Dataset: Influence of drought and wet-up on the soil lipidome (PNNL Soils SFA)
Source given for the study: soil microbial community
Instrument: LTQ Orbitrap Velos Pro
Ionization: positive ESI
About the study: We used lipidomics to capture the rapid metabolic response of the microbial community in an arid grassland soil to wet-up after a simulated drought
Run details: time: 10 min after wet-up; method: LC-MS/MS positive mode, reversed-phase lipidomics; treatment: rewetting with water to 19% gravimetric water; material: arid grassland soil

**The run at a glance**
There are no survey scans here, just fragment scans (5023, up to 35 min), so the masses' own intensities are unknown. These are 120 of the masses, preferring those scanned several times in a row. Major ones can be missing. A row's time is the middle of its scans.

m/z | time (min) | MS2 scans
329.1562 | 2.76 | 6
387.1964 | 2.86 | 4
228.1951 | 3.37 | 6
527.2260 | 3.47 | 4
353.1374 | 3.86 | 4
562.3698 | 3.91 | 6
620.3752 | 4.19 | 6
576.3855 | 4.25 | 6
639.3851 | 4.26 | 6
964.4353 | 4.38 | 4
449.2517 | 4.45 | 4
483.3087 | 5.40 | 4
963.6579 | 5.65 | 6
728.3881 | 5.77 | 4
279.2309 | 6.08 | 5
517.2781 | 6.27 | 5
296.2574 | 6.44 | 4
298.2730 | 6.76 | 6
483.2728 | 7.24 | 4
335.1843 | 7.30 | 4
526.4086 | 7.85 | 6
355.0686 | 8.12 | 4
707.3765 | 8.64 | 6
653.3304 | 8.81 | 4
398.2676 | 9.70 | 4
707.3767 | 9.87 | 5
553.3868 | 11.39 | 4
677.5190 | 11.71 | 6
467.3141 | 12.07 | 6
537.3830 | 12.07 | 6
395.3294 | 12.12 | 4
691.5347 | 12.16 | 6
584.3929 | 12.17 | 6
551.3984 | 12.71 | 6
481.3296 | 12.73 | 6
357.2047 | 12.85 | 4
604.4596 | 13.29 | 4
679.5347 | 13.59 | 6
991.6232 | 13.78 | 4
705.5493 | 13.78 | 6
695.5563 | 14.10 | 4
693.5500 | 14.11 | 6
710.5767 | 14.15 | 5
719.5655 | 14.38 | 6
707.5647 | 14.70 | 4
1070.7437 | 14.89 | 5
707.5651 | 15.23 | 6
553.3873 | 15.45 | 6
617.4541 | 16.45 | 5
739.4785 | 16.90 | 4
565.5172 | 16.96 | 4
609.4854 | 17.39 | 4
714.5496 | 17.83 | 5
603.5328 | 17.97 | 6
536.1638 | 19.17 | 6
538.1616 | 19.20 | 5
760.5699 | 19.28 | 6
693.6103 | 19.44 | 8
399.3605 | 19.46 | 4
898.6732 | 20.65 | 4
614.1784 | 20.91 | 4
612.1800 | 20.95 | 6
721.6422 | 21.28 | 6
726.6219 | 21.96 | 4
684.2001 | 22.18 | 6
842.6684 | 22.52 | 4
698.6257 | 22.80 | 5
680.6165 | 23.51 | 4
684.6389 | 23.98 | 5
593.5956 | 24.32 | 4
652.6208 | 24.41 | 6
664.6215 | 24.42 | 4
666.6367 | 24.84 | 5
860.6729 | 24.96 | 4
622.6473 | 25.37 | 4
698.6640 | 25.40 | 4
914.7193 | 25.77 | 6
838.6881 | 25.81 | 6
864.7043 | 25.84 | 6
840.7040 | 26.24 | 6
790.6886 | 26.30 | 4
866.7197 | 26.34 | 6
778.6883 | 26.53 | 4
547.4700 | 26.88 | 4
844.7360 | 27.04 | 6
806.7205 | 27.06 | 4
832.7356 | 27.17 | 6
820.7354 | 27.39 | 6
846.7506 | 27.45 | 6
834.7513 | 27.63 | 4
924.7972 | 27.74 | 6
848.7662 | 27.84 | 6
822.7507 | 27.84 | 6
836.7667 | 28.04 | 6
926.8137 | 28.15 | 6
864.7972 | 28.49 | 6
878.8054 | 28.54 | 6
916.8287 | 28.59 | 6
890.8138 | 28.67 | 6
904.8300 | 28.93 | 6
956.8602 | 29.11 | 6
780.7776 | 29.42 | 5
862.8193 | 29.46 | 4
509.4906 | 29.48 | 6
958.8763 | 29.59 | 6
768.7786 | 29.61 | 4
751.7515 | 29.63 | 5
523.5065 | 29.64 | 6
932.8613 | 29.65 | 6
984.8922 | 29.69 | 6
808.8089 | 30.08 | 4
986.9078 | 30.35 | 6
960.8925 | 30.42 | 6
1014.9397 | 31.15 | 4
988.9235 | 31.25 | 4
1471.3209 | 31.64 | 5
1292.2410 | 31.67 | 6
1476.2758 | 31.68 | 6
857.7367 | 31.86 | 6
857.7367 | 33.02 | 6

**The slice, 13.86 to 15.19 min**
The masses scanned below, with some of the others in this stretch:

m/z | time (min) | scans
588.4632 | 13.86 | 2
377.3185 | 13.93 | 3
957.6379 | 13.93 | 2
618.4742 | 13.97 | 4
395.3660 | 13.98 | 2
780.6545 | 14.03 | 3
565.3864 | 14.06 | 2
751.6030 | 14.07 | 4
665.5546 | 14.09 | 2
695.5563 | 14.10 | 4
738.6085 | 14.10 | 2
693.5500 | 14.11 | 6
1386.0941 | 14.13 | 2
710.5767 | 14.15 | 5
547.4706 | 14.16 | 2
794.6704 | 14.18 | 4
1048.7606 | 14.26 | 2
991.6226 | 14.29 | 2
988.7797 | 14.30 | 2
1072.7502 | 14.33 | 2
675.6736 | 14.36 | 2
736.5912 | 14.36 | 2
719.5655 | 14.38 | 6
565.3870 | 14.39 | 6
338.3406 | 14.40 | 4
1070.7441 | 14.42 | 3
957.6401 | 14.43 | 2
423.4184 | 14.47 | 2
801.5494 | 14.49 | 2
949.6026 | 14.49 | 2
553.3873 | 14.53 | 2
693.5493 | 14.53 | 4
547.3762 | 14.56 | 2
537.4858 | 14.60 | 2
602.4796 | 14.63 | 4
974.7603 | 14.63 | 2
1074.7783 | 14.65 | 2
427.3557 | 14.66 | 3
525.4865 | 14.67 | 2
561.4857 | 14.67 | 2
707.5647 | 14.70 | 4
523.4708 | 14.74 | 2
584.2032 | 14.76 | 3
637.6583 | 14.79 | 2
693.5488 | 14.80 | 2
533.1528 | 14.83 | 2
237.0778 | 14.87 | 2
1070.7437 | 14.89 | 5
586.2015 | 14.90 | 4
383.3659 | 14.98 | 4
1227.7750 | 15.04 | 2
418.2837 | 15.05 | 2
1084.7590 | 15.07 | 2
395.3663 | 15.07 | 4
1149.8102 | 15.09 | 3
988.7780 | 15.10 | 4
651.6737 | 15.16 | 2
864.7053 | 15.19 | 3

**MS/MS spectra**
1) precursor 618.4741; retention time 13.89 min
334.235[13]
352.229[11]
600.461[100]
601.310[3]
Tentative composition C34H68NO6S+.
Fragment ions:
600.461 C34H66NO5S+ (H2O lost)

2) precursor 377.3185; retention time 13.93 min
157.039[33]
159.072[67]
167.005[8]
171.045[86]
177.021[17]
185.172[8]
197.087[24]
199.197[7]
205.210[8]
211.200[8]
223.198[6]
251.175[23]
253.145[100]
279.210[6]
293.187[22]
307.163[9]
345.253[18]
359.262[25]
The ion is C28H41+. A better scan would help confirm this. Some main peaks are unassigned, so the spectrum may be mixed.

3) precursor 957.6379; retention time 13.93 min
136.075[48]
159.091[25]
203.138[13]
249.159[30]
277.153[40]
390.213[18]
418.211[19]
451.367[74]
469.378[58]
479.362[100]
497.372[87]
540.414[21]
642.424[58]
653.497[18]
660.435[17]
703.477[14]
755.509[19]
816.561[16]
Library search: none. Formula: undetermined. Fragments with one fitting formula: 159.091 C10H11N2+, 136.075 C8H10NO+.

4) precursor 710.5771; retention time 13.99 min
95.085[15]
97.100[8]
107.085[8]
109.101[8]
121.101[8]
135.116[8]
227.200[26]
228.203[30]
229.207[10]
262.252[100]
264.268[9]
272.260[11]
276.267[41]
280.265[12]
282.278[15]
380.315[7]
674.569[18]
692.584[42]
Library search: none. Formula: undetermined. Fragments with one fitting formula: 135.116 C10H15+, 121.101 C9H13+, 109.101 C8H13+, 107.085 C8H11+, 97.100 C7H13+, 95.085 C7H11+.

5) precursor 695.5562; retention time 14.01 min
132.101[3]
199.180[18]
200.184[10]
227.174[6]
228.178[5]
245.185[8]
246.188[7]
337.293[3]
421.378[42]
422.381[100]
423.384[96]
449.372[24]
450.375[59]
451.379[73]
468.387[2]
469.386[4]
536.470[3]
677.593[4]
Likely inorganic or metal-containing ion. A better scan would help confirm this.

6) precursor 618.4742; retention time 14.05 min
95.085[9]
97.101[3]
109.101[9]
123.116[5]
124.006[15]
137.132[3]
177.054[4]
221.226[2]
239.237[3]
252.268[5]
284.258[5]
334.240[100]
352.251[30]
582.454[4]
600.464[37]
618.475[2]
Tentatively CCCCCCCCCCCC=CCCCCCCC(O)C(=O)NC(CS(=O)(=O)O)C(O)CCCCCCCCCC or a related isomer (C34H67NO6S, [M+H]+). Class: Fatty Acyls.
Fragment ions:
95.085 C7H11+
109.101 C8H13+
123.116 C9H15+
124.006 C2H6NO3S+
252.268 C17H34N+
284.258 C17H34NO2+
334.240 C17H36NO3S+
352.251 C17H38NO4S+
600.464 C34H66NO5S+ (H2O lost)
618.475 C34H68NO6S+ precursor

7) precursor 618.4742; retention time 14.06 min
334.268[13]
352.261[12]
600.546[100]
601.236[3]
The ion is C34H68NO6S+. A better scan would help confirm this. Some main peaks are unassigned, so the spectrum may be mixed.

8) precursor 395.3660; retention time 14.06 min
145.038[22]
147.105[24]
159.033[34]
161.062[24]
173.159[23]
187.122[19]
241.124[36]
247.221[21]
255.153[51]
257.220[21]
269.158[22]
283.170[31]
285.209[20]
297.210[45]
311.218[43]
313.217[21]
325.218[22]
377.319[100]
Tentative composition C29H47+. A better scan would help confirm this. Some main peaks are unassigned, so the spectrum may be mixed.

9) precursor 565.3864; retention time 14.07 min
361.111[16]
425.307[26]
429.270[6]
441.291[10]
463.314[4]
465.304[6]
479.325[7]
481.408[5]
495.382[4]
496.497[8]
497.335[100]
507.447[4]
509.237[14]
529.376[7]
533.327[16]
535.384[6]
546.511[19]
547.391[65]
The ion is C36H53O5+. A better scan would help confirm this. Some main peaks are unassigned, so the spectrum may be mixed.

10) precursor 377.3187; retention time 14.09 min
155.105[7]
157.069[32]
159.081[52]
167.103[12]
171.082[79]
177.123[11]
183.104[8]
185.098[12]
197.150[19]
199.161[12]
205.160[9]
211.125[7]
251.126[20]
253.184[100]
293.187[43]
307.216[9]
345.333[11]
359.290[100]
Tentative composition C28H41+. A better scan would help confirm this. Some main peaks are unassigned, so the spectrum may be mixed.

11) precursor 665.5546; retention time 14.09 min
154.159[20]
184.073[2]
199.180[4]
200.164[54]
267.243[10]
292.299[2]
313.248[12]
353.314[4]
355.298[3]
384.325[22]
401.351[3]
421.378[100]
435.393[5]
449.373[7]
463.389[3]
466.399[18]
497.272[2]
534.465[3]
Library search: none. Ranked ion formulas (unconfirmed): C38H73N4O5+, score 0.10. Fragments with one fitting formula: 154.159 C10H20N+.

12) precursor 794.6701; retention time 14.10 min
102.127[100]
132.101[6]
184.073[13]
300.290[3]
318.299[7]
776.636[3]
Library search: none. Formula: undetermined. Fragments with one fitting formula: 132.101 C6H14NO2+, 102.127 C6H16N+.

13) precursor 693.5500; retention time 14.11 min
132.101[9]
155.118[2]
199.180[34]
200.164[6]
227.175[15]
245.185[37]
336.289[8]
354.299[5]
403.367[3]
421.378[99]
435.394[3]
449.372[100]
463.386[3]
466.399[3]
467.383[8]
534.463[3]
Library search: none. Ranked ion formulas (unconfirmed): C37H78N2O7P+, score 0.46. Fragments with one fitting formula: 132.101 C6H14NO2+.

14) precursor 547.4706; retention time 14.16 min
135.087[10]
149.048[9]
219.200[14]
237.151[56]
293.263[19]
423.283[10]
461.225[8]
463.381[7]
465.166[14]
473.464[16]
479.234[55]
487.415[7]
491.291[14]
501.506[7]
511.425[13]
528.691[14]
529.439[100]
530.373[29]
The ion is C35H63O4+. A better scan would help confirm this. Some main peaks are unassigned, so the spectrum may be mixed.

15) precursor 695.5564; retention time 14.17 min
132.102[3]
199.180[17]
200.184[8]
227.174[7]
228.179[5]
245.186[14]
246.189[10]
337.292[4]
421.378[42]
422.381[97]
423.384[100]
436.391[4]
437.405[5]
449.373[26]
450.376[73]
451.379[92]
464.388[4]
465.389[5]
Likely inorganic or metal-containing ion. A better scan would help confirm this.

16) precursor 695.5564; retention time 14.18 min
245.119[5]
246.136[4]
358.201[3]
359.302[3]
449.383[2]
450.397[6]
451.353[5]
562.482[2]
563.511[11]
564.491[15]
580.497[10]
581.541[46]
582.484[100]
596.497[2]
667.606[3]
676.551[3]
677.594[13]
Likely inorganic or metal-containing ion. A better scan would help confirm this.

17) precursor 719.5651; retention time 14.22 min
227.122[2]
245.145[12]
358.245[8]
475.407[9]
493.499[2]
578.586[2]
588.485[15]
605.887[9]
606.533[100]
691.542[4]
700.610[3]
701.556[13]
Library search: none. Ranked ion formulas (unconfirmed): C39H80N2O7P+, score 0.48. Precursor loses H2O to 701.556.

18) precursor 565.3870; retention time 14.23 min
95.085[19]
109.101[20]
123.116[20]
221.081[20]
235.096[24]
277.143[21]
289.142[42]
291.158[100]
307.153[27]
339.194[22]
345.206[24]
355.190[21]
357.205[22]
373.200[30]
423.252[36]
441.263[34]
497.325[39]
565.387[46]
C36H53O5+; most likely C36H52O5 as [M+H]+. No structure assigned.
Fragment ions:
95.085 C7H11+
109.101 C8H13+
123.116 C9H15+
221.081 C12H13O4+
235.096 C13H15O4+
277.143 C16H21O4+
289.142 C17H21O4+
291.158 C17H23O4+
307.153 C17H23O5+
339.194 C22H27O3+
345.206 C21H29O4+
355.190 C22H27O4+
357.205 C22H29O4+
373.200 C22H29O5+
423.252 C27H35O4+
441.263 C27H37O5+
497.325 C31H45O5+ (C5H8 lost)
565.387 C36H53O5+ precursor

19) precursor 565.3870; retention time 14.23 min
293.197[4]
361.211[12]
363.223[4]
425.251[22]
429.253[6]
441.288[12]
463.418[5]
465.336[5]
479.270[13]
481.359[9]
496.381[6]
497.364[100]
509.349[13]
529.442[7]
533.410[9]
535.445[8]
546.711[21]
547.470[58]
The ion is C36H53O5+. A better scan would help confirm this. Some main peaks are unassigned, so the spectrum may be mixed.

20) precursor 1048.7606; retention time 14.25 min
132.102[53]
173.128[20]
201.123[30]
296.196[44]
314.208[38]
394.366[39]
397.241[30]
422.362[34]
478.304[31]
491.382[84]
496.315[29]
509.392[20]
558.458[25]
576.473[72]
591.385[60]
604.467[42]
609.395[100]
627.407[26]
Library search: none. Formula: undetermined. Fragments with one fitting formula: 173.128 C8H17N2O2+, 132.102 C6H14NO2+.

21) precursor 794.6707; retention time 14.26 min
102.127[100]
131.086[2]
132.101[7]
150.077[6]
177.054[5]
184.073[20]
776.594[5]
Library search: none. Formula: undetermined. Fragments with one fitting formula: 132.101 C6H14NO2+, 102.127 C6H16N+.

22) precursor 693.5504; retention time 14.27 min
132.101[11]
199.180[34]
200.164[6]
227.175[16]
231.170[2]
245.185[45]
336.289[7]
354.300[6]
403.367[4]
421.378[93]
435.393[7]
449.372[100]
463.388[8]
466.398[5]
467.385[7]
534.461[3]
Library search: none. Ranked ion formulas (unconfirmed): C37H78N2O7P+, score 0.24. Fragments with one fitting formula: 132.101 C6H14NO2+.

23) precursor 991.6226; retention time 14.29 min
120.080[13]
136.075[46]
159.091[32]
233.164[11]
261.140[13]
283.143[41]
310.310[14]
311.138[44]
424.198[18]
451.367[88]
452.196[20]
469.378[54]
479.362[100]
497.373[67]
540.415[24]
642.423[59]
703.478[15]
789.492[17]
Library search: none. Formula: undetermined. Fragments with one fitting formula: 159.091 C10H11N2+, 136.075 C8H10NO+, 120.080 C8H10N+.

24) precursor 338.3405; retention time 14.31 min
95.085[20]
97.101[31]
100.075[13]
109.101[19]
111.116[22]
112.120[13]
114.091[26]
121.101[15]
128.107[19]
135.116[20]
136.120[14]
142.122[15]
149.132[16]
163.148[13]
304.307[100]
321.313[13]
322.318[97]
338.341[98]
The ion is C22H44NO+.
Fragment ions:
95.085 C7H11+
97.101 C7H13+
100.075 C5H10NO+
109.101 C8H13+
111.116 C8H15+
114.091 C6H12NO+
121.101 C9H13+
128.107 C7H14NO+
135.116 C10H15+
142.122 C8H16NO+
149.132 C11H17+
163.148 C12H19+
321.313 C22H41O+ (NH3 lost)
338.341 C22H44NO+ precursor

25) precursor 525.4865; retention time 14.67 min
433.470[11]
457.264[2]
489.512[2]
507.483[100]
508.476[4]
Tentative composition C33H65O4+.

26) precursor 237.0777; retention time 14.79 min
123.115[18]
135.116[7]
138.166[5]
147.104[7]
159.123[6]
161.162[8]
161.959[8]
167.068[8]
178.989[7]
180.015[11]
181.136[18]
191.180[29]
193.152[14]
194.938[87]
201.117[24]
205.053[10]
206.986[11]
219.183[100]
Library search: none. Formula: undetermined.

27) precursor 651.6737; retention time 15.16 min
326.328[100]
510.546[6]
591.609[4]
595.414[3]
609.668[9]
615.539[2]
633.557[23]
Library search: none. Ranked ion formulas (unconfirmed): C42H87N2O2+, score 0.13.

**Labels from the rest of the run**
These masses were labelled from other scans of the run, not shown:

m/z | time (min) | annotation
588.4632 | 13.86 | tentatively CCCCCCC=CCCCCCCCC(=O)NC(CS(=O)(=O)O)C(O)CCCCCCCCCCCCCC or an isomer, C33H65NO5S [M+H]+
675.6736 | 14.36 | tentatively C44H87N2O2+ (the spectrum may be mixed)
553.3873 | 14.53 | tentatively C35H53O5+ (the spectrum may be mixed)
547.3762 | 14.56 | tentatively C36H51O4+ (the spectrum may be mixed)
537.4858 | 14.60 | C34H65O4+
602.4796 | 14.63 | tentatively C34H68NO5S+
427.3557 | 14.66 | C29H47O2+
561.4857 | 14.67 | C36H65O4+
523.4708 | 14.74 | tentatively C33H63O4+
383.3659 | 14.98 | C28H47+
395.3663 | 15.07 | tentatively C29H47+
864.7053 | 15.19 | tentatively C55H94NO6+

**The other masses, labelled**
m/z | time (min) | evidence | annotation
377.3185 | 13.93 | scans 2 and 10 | probably C28H41+ (the spectrum may be mixed)
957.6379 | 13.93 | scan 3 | unknown
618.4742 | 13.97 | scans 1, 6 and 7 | tentatively CCCCCCCCCCCC=CCCCCCCC(O)C(=O)NC(CS(=O)(=O)O)C(O)CCCCCCCCCC or an isomer, C34H67NO6S [M+H]+
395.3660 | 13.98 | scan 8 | tentatively C29H47+ (the spectrum may be mixed)
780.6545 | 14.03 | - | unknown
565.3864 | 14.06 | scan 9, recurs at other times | probably C36H53O5+ (the spectrum may be mixed) (perhaps background, or a peak's tail)
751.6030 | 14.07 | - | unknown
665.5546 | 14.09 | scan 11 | unknown
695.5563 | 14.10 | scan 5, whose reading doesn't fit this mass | unknown
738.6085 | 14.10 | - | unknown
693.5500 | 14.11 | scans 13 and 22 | unknown
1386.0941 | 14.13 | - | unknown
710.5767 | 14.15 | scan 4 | unknown
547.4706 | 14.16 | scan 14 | probably C35H63O4+ (the spectrum may be mixed)
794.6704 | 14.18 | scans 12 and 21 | unknown
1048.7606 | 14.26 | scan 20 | unknown
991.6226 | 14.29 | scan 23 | unknown
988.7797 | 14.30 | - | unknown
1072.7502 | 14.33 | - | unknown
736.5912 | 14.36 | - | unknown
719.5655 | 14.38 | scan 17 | unknown
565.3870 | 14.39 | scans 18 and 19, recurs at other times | probably C36H52O5 [M+H]+ (perhaps background, or a peak's tail)
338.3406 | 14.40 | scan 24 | C22H44NO+
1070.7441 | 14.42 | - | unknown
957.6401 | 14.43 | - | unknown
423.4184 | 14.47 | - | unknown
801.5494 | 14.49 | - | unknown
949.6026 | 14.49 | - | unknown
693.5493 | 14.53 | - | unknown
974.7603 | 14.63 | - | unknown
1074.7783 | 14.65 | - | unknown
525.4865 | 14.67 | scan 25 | tentatively C33H65O4+
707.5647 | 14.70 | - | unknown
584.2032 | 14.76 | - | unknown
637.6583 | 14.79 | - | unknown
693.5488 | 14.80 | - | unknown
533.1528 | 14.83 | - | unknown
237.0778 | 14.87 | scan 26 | unknown
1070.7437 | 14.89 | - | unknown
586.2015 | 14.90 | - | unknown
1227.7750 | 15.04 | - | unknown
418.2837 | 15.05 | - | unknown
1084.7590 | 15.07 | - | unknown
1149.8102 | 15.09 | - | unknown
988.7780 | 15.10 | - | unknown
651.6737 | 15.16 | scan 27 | unknown